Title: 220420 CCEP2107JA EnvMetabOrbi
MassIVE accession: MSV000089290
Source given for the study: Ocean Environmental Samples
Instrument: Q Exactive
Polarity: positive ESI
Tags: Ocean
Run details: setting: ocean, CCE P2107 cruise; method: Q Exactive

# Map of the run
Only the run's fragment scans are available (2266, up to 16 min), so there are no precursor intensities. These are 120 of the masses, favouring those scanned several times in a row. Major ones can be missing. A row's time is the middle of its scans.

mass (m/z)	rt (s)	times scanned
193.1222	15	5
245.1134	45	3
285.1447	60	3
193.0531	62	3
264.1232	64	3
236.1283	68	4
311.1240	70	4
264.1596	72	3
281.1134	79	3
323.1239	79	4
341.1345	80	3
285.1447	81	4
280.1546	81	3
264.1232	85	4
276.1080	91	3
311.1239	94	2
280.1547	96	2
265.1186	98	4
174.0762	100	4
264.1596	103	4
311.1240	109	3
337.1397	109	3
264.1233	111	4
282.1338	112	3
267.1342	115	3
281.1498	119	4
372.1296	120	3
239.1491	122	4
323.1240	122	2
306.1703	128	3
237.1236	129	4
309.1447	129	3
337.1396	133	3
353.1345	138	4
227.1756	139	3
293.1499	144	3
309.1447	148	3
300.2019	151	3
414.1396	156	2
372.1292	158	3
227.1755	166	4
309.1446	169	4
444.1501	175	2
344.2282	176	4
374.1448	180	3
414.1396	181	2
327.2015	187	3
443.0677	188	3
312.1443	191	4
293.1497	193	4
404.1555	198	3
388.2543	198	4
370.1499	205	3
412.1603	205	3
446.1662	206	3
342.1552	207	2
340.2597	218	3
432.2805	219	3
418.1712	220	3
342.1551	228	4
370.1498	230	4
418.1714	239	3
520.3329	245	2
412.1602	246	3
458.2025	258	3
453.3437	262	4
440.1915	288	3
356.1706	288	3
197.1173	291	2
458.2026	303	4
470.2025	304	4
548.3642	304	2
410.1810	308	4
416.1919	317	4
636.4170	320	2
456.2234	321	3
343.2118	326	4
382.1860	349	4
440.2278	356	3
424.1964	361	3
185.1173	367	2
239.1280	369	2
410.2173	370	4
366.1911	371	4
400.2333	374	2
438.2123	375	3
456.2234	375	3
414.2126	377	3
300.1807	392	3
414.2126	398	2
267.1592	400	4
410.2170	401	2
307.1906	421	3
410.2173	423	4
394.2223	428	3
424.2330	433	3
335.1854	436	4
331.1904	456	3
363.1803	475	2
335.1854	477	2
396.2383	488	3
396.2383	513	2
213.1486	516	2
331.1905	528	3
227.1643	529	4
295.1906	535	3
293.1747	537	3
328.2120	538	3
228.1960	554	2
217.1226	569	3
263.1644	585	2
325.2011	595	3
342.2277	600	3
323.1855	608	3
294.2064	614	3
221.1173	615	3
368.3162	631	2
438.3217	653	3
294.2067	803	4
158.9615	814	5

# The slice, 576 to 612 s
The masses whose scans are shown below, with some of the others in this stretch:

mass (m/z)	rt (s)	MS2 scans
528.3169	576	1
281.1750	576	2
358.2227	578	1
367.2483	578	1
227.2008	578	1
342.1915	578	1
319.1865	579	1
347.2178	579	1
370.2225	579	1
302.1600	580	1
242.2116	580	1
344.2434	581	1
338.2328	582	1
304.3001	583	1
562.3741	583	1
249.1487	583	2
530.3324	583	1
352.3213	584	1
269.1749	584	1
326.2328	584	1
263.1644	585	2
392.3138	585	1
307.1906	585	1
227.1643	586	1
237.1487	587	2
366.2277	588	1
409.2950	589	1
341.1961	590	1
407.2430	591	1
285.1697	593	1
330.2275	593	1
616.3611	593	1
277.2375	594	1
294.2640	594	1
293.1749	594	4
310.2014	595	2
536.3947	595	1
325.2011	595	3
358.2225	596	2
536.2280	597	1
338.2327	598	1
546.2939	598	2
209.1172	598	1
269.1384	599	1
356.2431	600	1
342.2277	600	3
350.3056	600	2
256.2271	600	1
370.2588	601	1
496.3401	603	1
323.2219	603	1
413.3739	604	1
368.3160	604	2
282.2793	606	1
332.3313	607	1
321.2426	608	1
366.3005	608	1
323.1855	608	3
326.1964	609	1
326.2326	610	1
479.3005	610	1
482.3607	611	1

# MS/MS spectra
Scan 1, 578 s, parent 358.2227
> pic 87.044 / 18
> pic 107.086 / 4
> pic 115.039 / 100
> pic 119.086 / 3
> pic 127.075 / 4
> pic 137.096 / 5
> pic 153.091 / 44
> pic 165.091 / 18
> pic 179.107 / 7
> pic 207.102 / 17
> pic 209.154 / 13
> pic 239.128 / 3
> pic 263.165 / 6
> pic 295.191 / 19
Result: Likely formula C18H28O6 ([M+NH4]+, ion C18H32NO6+). Estimated probability 0.99.
Annotated peaks:
87.044 C4H7O2+
115.039 C5H7O3+
127.075 C7H11O2+
137.096 C9H13O+
153.091 C9H13O2+
165.091 C10H13O2+
179.107 C11H15O2+
209.154 C13H21O2+
263.165 C16H23O3+
295.191 C17H27O4+ loss of CH5NO2

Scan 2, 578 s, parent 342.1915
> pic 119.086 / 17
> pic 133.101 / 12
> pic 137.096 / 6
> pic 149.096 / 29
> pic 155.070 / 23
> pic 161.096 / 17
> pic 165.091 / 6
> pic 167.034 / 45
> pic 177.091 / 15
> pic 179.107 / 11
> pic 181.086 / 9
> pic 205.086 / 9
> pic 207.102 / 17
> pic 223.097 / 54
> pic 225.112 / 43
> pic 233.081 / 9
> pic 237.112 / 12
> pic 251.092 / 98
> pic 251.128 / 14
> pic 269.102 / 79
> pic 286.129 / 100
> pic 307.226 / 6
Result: The ion is C17H28NO6+. Estimated probability 0.97.
Annotated peaks:
119.086 C9H11+
133.101 C10H13+
137.096 C9H13O+
149.096 C10H13O+
155.070 C8H11O3+
161.096 C11H13O+
165.091 C10H13O2+
167.034 C8H7O4+
177.091 C11H13O2+
179.107 C11H15O2+
181.086 C10H13O3+
207.102 C12H15O3+
223.097 C12H15O4+
225.112 C12H17O4+
237.112 C13H17O4+
251.128 C14H19O4+ loss of C3H9NO2
269.102 C13H17O6+ loss of C4H11N
286.129 C13H20NO6+ loss of C4H8

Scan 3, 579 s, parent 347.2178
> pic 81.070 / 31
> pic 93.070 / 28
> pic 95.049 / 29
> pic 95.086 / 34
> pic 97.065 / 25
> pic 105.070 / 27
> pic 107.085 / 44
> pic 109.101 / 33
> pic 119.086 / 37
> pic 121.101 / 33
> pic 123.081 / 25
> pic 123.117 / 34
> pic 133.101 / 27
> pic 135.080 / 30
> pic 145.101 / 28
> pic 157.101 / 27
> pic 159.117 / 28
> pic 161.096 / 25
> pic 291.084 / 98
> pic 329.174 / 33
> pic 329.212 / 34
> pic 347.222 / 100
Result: Fragments with one fitting formula: 145.101 C11H13+, 135.080 C9H11O+, 133.101 C10H13+, 123.117 C9H15+, 123.081 C8H11O+, 121.101 C9H13+, 119.086 C9H11+, 109.101 C8H13+, 107.085 C8H11+, 105.070 C8H9+, 97.065 C6H9O+, 95.086 C7H11+, 95.049 C6H7O+, 93.070 C7H9+, 81.070 C6H9+.

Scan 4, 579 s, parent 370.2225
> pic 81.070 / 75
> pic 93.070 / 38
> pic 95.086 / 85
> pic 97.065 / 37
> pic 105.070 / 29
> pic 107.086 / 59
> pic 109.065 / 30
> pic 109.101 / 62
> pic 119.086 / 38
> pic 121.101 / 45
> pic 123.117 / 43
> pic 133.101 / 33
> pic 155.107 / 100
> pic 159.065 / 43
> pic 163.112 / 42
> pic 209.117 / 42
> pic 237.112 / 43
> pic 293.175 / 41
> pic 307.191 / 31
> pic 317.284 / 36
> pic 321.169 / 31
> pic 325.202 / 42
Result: Ion formula probably C19H32NO6+. Estimated probability 0.81.
Annotated peaks:
81.070 C6H9+
93.070 C7H9+
95.086 C7H11+
97.065 C6H9O+
105.070 C8H9+
107.086 C8H11+
109.065 C7H9O+
109.101 C8H13+
119.086 C9H11+
121.101 C9H13+
123.117 C9H15+
133.101 C10H13+
155.107 C9H15O2+
159.065 C7H11O4+
163.112 C11H15O+
209.117 C12H17O3+
237.112 C13H17O4+
293.175 C17H25O4+ loss of C2H7NO2
307.191 C18H27O4+ loss of CH5NO2
325.202 C18H29O5+ loss of CH3NO

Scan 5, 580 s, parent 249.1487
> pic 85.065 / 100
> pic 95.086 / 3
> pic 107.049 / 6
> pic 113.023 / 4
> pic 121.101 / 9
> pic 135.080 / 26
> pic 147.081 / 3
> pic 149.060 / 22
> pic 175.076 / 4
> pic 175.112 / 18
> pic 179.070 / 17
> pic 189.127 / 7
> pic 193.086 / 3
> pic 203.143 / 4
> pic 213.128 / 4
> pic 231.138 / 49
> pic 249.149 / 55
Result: Likely formula C15H20O3 ([M+H]+, ion C15H21O3+). Estimated probability 0.90.
Annotated peaks:
85.065 C5H9O+
107.049 C7H7O+
121.101 C9H13+
135.080 C9H11O+
149.060 C9H9O2+
175.076 C11H11O2+ loss of C4H10O
175.112 C12H15O+ loss of C3H6O2
179.070 C10H11O3+ loss of C5H10
189.127 C13H17O+ loss of C2H4O2
231.138 C15H19O2+ loss of H2O
249.149 precursor

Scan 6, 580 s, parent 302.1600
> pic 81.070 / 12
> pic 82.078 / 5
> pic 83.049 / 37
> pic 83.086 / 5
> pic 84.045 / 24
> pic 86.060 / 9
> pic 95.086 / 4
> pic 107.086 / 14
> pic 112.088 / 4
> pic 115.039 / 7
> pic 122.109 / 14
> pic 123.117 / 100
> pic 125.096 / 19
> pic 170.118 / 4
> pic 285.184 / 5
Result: Ion formula probably C14H24NO6+. Estimated probability 0.53.
Annotated peaks:
81.070 C6H9+
83.049 C5H7O+
83.086 C6H11+
84.045 C4H6NO+
86.060 C4H8NO+
95.086 C7H11+
107.086 C8H11+
115.039 C5H7O3+
123.117 C9H15+
125.096 C8H13O+

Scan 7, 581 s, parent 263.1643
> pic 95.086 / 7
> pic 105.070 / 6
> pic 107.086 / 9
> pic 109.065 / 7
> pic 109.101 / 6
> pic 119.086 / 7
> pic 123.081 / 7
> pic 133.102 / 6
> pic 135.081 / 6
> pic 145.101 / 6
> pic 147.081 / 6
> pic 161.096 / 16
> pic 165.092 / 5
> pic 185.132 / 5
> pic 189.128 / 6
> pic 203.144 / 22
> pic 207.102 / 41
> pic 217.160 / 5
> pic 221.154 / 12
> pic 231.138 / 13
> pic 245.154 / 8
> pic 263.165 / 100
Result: The ion is C16H23O3+. Estimated probability 1.00.
Annotated peaks:
95.086 C7H11+
105.070 C8H9+
107.086 C8H11+
109.065 C7H9O+
109.101 C8H13+
119.086 C9H11+
123.081 C8H11O+
133.102 C10H13+
135.081 C9H11O+
145.101 C11H13+
147.081 C10H11O+
161.096 C11H13O+
165.092 C10H13O2+ loss of C6H10O
185.132 C14H17+ loss of C2H6O3
189.128 C13H17O+ loss of C3H6O2
203.144 C14H19O+ loss of C2H4O2
207.102 C12H15O3+ loss of C4H8
217.160 C15H21O+ loss of CH2O2
221.154 C14H21O2+ loss of C2H2O
231.138 C15H19O2+ loss of CH4O
245.154 C16H21O2+ loss of H2O
263.165 precursor

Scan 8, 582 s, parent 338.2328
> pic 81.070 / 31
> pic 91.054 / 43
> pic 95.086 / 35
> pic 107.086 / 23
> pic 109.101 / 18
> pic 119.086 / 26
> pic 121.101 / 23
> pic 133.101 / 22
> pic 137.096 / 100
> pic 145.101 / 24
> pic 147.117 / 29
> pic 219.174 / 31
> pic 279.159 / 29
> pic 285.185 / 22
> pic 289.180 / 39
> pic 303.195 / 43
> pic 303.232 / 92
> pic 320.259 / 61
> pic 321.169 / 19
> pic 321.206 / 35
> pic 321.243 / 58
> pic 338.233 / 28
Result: Likely formula C19H28O4 ([M+NH4]+, ion C19H32NO4+). Estimated probability 0.95.
Annotated peaks:
81.070 C6H9+
91.054 C7H7+
95.086 C7H11+
107.086 C8H11+
109.101 C8H13+
119.086 C9H11+
121.101 C9H13+
133.101 C10H13+
137.096 C9H13O+
145.101 C11H13+
147.117 C11H15+
219.174 C15H23O+
279.159 C16H23O4+ loss of C3H9N
285.185 C19H25O2+ loss of 2 H2O + NH3
289.180 C18H25O3+
303.195 C19H27O3+ loss of H2O + NH3
321.206 C19H29O4+ loss of NH3
338.233 precursor

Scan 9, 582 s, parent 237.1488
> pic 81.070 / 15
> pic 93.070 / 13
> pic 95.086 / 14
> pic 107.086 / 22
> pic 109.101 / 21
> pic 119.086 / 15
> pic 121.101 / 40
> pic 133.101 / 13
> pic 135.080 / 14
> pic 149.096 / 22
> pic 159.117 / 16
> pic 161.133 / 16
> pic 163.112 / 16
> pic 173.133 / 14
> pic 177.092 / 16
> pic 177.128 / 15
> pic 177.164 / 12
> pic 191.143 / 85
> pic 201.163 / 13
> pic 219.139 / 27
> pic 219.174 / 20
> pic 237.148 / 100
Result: Likely formula C14H20O3 ([M+H]+, ion C14H21O3+). Estimated probability 0.91.
Annotated peaks:
81.070 C6H9+
93.070 C7H9+
95.086 C7H11+
107.086 C8H11+
109.101 C8H13+
119.086 C9H11+
121.101 C9H13+
133.101 C10H13+
135.080 C9H11O+
149.096 C10H13O+ loss of C4H8O2
159.117 C12H15+ loss of C2H6O3
161.133 C12H17+ loss of C2H4O3
163.112 C11H15O+ loss of C3H6O2
173.133 C13H17+ loss of CH2O2 + H2O
177.092 C11H13O2+ loss of C3H8O
177.128 C12H17O+ loss of C2H4O2
191.143 C13H19O+ loss of CH2O2
219.139 C14H19O2+ loss of H2O
237.148 precursor

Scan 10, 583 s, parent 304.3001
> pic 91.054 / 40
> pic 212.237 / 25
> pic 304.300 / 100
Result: [M]+ of C21H38N: Benzododecinium, CCCCCCCCCCCC[N+](C)(C)Cc1ccccc1, or an isomer much like it. Estimated probability 0.97. Likely class: Benzene and substituted derivatives.
Annotated peaks:
91.054 C7H7+
212.237 C14H30N+ loss of C7H8
304.300 precursor

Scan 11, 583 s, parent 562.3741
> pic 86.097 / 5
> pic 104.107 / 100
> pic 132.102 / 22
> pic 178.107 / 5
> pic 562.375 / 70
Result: [M+H]+ of C32H51NO7; a weak lead is LDGCC 22:6, CCC=CCC=CCC=CCC=CCC=CCC=CCCC(=O)OCC(O)COC(OCC[N+](C)(C)C)C(=O)[O-] or something close to it. Estimated probability 0.66. Likely class: Glycerolipids.
Annotated peaks:
86.097 C5H12N+
104.107 C5H14NO+
132.102 C6H14NO2+
178.107 C7H16NO4+
562.375 precursor

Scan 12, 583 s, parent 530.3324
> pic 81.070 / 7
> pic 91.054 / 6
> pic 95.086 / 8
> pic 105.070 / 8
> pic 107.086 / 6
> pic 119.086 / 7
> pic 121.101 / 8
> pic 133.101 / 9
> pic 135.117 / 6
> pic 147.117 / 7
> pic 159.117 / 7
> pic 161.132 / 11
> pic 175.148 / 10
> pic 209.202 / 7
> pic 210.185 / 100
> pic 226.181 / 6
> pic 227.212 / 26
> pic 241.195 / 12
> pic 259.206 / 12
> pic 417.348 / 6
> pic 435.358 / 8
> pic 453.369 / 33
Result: The ion is C27H48NO9+. This scan alone may not settle the call. Estimated probability 0.95.
Annotated peaks:
81.070 C6H9+
91.054 C7H7+
95.086 C7H11+
105.070 C8H9+
107.086 C8H11+
119.086 C9H11+
121.101 C9H13+
133.101 C10H13+
135.117 C10H15+
147.117 C11H15+
159.117 C12H15+
161.132 C12H17+
175.148 C13H19+
210.185 C13H24NO+
226.181 C13H24NO2+
241.195 C18H25+
259.206 C18H27O+

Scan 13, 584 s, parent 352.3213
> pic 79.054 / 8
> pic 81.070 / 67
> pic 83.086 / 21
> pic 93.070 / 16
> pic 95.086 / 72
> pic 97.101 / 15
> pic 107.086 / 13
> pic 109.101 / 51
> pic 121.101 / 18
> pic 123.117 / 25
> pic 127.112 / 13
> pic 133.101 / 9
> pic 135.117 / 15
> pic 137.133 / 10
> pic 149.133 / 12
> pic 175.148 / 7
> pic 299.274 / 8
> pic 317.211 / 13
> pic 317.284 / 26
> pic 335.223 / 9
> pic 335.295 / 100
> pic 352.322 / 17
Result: A weak lead: FA 22:3, C22H38O2, [M+NH4]+. Estimated probability 0.55.
Annotated peaks:
79.054 C6H7+
81.070 C6H9+
83.086 C6H11+
93.070 C7H9+
95.086 C7H11+
97.101 C7H13+
107.086 C8H11+
109.101 C8H13+
121.101 C9H13+
123.117 C9H15+
127.112 C8H15O+
133.101 C10H13+
135.117 C10H15+
137.133 C10H17+
149.133 C11H17+
175.148 C13H19+
299.274 C22H35+ loss of 2 H2O + NH3
317.284 C22H37O+ loss of H2O + NH3
335.295 C22H39O2+ loss of NH3
352.322 precursor

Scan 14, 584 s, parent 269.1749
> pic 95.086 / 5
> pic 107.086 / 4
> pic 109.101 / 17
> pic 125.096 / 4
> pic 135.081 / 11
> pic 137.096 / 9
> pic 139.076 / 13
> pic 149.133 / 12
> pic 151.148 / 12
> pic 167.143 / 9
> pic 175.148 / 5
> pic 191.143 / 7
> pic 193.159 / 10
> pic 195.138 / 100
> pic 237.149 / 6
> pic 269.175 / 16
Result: Likely formula C15H24O4 ([M+H]+, ion C15H25O4+). Estimated probability 0.91.
Annotated peaks:
95.086 C7H11+
109.101 C8H13+
125.096 C8H13O+
135.081 C9H11O+
137.096 C9H13O+
139.076 C8H11O2+
149.133 C11H17+
151.148 C11H19+
167.143 C11H19O+
175.148 C13H19+ loss of C2H6O4
191.143 C13H19O+ loss of C2H6O3
193.159 C13H21O+ loss of C2H4O3
195.138 C12H19O2+ loss of C3H6O2
237.149 C14H21O3+ loss of CH4O
269.175 precursor

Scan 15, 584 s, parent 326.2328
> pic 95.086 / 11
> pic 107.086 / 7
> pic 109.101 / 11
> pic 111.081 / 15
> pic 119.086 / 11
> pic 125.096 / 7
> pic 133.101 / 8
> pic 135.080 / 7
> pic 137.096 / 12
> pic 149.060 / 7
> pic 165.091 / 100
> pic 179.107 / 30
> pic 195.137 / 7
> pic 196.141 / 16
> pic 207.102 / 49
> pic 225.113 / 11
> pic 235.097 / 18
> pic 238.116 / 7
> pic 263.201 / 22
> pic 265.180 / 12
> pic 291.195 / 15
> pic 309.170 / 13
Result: Likely formula C18H28O4 ([M+NH4]+, ion C18H32NO4+). Estimated probability 0.77.
Annotated peaks:
95.086 C7H11+
107.086 C8H11+
109.101 C8H13+
111.081 C7H11O+
119.086 C9H11+
125.096 C8H13O+
133.101 C10H13+
135.080 C9H11O+
137.096 C9H13O+
149.060 C9H9O2+
165.091 C10H13O2+
179.107 C11H15O2+
195.137 C12H19O2+
225.113 C12H17O4+
263.201 C17H27O2+ loss of CH5NO2
265.180 C16H25O3+ loss of C2H7NO
291.195 C18H27O3+ loss of H2O + NH3

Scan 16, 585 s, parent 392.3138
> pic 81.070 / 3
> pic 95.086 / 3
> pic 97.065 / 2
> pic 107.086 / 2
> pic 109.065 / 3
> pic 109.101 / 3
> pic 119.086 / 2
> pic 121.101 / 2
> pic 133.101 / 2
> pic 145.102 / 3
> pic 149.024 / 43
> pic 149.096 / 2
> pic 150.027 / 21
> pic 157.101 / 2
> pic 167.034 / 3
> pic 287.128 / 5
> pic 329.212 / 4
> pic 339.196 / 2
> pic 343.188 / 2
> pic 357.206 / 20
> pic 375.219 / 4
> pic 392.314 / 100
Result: Fragments with one fitting formula: 149.096 C10H13O+, 145.102 C11H13+, 133.101 C10H13+, 121.101 C9H13+, 119.086 C9H11+, 109.101 C8H13+, 109.065 C7H9O+, 95.086 C7H11+, 81.070 C6H9+.

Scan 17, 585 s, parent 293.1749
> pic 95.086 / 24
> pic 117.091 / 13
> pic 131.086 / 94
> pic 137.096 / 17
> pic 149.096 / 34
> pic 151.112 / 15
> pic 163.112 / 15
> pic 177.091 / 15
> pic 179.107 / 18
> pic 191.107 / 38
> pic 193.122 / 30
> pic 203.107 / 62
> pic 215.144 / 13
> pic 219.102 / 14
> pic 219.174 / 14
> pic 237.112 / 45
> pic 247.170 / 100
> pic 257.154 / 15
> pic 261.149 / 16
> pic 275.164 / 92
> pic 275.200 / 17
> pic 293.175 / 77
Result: The ion is C17H25O4+. Estimated probability 1.00.
Annotated peaks:
95.086 C7H11+
117.091 C6H13O2+
131.086 C10H11+
137.096 C9H13O+
149.096 C10H13O+
151.112 C10H15O+
163.112 C11H15O+
177.091 C11H13O2+
179.107 C11H15O2+
191.107 C12H15O2+
193.122 C12H17O2+
203.107 C13H15O2+ loss of C4H10O2
215.144 C15H19O+ loss of C2H6O3
219.102 C13H15O3+ loss of C4H10O
219.174 C15H23O+ loss of C2H2O3
237.112 C13H17O4+ loss of C4H8
247.170 C16H23O2+ loss of CH2O2
257.154 C17H21O2+ loss of 2 H2O
261.149 C16H21O3+ loss of CH4O
275.164 C17H23O3+ loss of H2O
293.175 precursor

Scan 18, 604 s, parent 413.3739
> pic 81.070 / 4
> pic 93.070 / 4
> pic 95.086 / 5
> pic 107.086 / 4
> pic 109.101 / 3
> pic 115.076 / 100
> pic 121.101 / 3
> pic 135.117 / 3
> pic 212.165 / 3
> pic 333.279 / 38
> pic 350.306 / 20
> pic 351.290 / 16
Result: Tentative formulas, best first: C24H49N2O3+, score 0.40. Fragments with one fitting formula: 115.076 C6H11O2+.

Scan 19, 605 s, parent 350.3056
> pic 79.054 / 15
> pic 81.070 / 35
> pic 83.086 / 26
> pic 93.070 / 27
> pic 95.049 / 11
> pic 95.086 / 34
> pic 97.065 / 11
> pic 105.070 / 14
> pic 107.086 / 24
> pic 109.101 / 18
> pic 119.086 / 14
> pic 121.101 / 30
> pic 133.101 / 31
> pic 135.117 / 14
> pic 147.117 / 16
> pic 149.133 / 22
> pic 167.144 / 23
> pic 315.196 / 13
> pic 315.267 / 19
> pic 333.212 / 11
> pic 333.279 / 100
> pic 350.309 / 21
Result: The ion is C22H40NO2+. Estimated probability 1.00.
Annotated peaks:
79.054 C6H7+
81.070 C6H9+
83.086 C6H11+
93.070 C7H9+
95.049 C6H7O+
95.086 C7H11+
97.065 C6H9O+
105.070 C8H9+
107.086 C8H11+
109.101 C8H13+
119.086 C9H11+
121.101 C9H13+
133.101 C10H13+
135.117 C10H15+
147.117 C11H15+
149.133 C11H17+
167.144 C11H19O+
333.279 C22H37O2+ loss of NH3
350.309 precursor

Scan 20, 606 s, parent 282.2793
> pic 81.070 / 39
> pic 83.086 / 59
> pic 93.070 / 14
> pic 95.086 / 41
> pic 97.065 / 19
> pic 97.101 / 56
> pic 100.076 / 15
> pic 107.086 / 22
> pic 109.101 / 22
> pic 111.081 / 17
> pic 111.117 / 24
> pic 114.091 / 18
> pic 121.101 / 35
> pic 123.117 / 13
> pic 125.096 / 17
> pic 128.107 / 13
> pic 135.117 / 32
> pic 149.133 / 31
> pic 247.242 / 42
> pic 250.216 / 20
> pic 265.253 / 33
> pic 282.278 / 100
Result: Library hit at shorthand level: FA 18:1 amide | C18H35NO | [M+H]+. Class: fatty acid amide.
Annotated peaks:
81.070 C6H9+
83.086 C6H11+
93.070 C7H9+
95.086 C7H11+
97.065 C6H9O+
97.101 C7H13+
100.076 C5H10NO+
107.086 C8H11+
109.101 C8H13+
111.081 C7H11O+
111.117 C8H15+
114.091 C6H12NO+
121.101 C9H13+
123.117 C9H15+
125.096 C8H13O+
128.107 C7H14NO+
135.117 C10H15+
149.133 C11H17+
247.242 C18H31+ loss of H2O + NH3
265.253 C18H33O+ loss of NH3
282.278 precursor

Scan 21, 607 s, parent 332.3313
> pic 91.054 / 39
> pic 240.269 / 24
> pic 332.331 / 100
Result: The ion is C23H42N+. Estimated probability 1.00. Likely class: Benzene and substituted derivatives.
Annotated peaks:
91.054 C7H7+
240.269 C16H34N+ loss of C7H8
332.331 precursor

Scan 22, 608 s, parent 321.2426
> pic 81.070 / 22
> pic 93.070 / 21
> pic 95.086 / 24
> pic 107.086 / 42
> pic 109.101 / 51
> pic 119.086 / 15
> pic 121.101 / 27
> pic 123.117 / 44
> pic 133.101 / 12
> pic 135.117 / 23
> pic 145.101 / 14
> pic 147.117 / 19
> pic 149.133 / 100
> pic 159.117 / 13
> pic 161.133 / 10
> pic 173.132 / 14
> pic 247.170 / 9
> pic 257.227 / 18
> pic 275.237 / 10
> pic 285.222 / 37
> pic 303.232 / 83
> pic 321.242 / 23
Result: Likely formula C20H32O3 ([M+H]+, ion C20H33O3+). Estimated probability 0.84. Likely class: Prenol lipids.
Annotated peaks:
81.070 C6H9+
93.070 C7H9+
95.086 C7H11+
107.086 C8H11+
109.101 C8H13+
119.086 C9H11+
121.101 C9H13+
123.117 C9H15+
133.101 C10H13+
135.117 C10H15+
145.101 C11H13+
147.117 C11H15+
149.133 C11H17+
159.117 C12H15+
161.133 C12H17+
173.132 C13H17+
247.170 C16H23O2+ loss of C4H10O
257.227 C19H29+ loss of CH2O2 + H2O
275.237 C19H31O+ loss of CH2O2
285.222 C20H29O+ loss of 2 H2O
303.232 C20H31O2+ loss of H2O
321.242 precursor

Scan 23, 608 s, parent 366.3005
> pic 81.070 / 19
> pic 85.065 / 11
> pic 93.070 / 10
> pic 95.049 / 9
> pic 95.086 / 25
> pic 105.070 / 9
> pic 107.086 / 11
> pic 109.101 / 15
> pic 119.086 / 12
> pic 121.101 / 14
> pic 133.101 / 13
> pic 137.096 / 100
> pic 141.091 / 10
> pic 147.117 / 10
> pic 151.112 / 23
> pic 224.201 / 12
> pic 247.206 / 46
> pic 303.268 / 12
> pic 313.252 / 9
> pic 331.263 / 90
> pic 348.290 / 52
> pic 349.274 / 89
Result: The ion is C22H40NO3+. Estimated probability 0.99.
Annotated peaks:
81.070 C6H9+
85.065 C5H9O+
93.070 C7H9+
95.049 C6H7O+
95.086 C7H11+
105.070 C8H9+
107.086 C8H11+
109.101 C8H13+
119.086 C9H11+
121.101 C9H13+
133.101 C10H13+
137.096 C9H13O+
141.091 C8H13O2+
147.117 C11H15+
151.112 C10H15O+
224.201 C14H26NO+
247.206 C17H27O+
303.268 C21H35O+ loss of CH5NO2
313.252 C22H33O+ loss of 2 H2O + NH3
331.263 C22H35O2+ loss of H2O + NH3
348.290 C22H38NO2+ loss of H2O
349.274 C22H37O3+ loss of NH3

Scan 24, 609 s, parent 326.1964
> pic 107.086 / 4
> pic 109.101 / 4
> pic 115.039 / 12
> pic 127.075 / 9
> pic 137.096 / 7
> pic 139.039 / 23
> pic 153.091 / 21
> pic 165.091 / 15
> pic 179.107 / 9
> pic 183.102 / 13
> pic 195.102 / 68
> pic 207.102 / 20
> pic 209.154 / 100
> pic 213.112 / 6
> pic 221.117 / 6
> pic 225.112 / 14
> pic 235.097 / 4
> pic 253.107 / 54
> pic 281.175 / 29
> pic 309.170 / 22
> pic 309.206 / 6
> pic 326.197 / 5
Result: Likely formula C17H24O5 ([M+NH4]+, ion C17H28NO5+). Estimated probability 0.87.
Annotated peaks:
107.086 C8H11+
109.101 C8H13+
115.039 C5H7O3+
127.075 C7H11O2+
137.096 C9H13O+
139.039 C7H7O3+
153.091 C9H13O2+
165.091 C10H13O2+
179.107 C11H15O2+
183.102 C10H15O3+
195.102 C11H15O3+
207.102 C12H15O3+
209.154 C13H21O2+
213.112 C11H17O4+
221.117 C13H17O3+
225.112 C12H17O4+
253.107 C13H17O5+ loss of C4H11N
281.175 C16H25O4+ loss of CH3NO
309.170 C17H25O5+ loss of NH3
326.197 precursor

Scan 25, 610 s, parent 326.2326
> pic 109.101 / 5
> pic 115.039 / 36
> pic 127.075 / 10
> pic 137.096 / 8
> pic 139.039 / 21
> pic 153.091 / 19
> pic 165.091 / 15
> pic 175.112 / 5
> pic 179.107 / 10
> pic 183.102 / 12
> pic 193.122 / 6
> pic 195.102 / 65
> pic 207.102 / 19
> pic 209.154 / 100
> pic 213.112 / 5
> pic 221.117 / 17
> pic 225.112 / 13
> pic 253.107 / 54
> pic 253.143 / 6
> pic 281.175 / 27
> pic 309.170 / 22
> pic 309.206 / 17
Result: The ion is C18H32NO4+. Estimated probability 0.99.
Annotated peaks:
109.101 C8H13+
115.039 C5H7O3+
127.075 C7H11O2+
137.096 C9H13O+
139.039 C7H7O3+
153.091 C9H13O2+
165.091 C10H13O2+
175.112 C12H15O+
179.107 C11H15O2+
183.102 C10H15O3+
193.122 C12H17O2+
195.102 C11H15O3+
209.154 C13H21O2+
213.112 C11H17O4+
225.112 C12H17O4+
253.143 C14H21O4+ loss of C4H11N
281.175 C16H25O4+ loss of C2H7N
309.206 C18H29O4+ loss of NH3

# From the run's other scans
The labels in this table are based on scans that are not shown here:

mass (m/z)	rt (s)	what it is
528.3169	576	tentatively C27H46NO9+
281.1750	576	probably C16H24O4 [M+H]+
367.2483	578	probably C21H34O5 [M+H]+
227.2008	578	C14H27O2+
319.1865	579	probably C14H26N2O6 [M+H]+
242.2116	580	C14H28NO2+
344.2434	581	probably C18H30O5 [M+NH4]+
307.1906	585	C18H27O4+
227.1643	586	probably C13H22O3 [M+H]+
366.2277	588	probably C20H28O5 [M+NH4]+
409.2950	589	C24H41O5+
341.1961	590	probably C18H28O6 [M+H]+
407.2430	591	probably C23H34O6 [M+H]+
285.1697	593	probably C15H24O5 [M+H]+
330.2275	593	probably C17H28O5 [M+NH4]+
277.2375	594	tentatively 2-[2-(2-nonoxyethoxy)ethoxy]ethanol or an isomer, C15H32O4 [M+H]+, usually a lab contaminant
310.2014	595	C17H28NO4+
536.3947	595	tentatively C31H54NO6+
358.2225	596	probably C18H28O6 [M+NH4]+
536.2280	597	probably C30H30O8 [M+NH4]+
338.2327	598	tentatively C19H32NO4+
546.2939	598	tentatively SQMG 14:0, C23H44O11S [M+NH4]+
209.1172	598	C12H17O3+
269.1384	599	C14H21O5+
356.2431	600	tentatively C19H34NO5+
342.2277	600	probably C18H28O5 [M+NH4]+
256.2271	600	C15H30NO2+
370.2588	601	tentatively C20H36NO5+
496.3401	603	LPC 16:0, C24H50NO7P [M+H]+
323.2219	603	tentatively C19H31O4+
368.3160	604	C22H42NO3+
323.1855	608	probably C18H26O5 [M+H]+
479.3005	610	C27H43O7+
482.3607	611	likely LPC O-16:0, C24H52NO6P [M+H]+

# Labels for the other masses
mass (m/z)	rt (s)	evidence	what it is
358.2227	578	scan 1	probably C18H28O6 [M+NH4]+
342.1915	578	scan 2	C17H28NO6+
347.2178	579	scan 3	unknown
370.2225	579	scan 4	tentatively C19H32NO6+
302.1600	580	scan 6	tentatively C14H24NO6+
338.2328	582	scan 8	probably C19H28O4 [M+NH4]+
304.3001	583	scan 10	Benzododecinium or an isomer, C21H38N [M]+, usually a lab contaminant
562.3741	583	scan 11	tentatively LDGCC 22:6 or an isomer, C32H51NO7 [M+H]+
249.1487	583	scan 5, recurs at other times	probably C15H20O3 [M+H]+ (perhaps background, or a peak's tail)
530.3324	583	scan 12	probably C27H48NO9+
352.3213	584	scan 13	tentatively FA 22:3, C22H38O2 [M+NH4]+
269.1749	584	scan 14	probably C15H24O4 [M+H]+
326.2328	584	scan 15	probably C18H28O4 [M+NH4]+
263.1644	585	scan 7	C16H23O3+
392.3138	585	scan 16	unknown
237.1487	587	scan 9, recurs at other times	probably C14H20O3 [M+H]+ (perhaps background, or a peak's tail)
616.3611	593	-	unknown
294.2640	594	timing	probably [M+NH4]+ of the molecule that gives 277.2375 (tentatively 2-[2-(2-nonoxyethoxy)ethoxy]ethanol or an isomer), usually a lab contaminant
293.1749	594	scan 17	C17H25O4+
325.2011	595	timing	probably [M+H]+ of the molecule that gives 342.2277 (C18H28O5)
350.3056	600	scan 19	C22H40NO2+
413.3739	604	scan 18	unknown
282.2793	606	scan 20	putatively FA 18:1 amide, C18H35NO [M+H]+, usually a lab contaminant
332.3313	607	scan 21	C23H42N+
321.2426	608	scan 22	probably C20H32O3 [M+H]+
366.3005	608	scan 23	C22H40NO3+
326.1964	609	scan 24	probably C17H24O5 [M+NH4]+
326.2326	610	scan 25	C18H32NO4+

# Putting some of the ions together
- At 594 s, 2 masses probably come from one molecule, tentatively 2-[2-(2-nonoxyethoxy)ethoxy]ethanol or an isomer (C15H32O4), usually a lab contaminant: 277.2375 [M+H]+ and 294.2640 [M+NH4]+.
- At 600 s, 2 masses probably come from one molecule, C18H28O5: 342.2277 [M+NH4]+ and 325.2011 [M+H]+.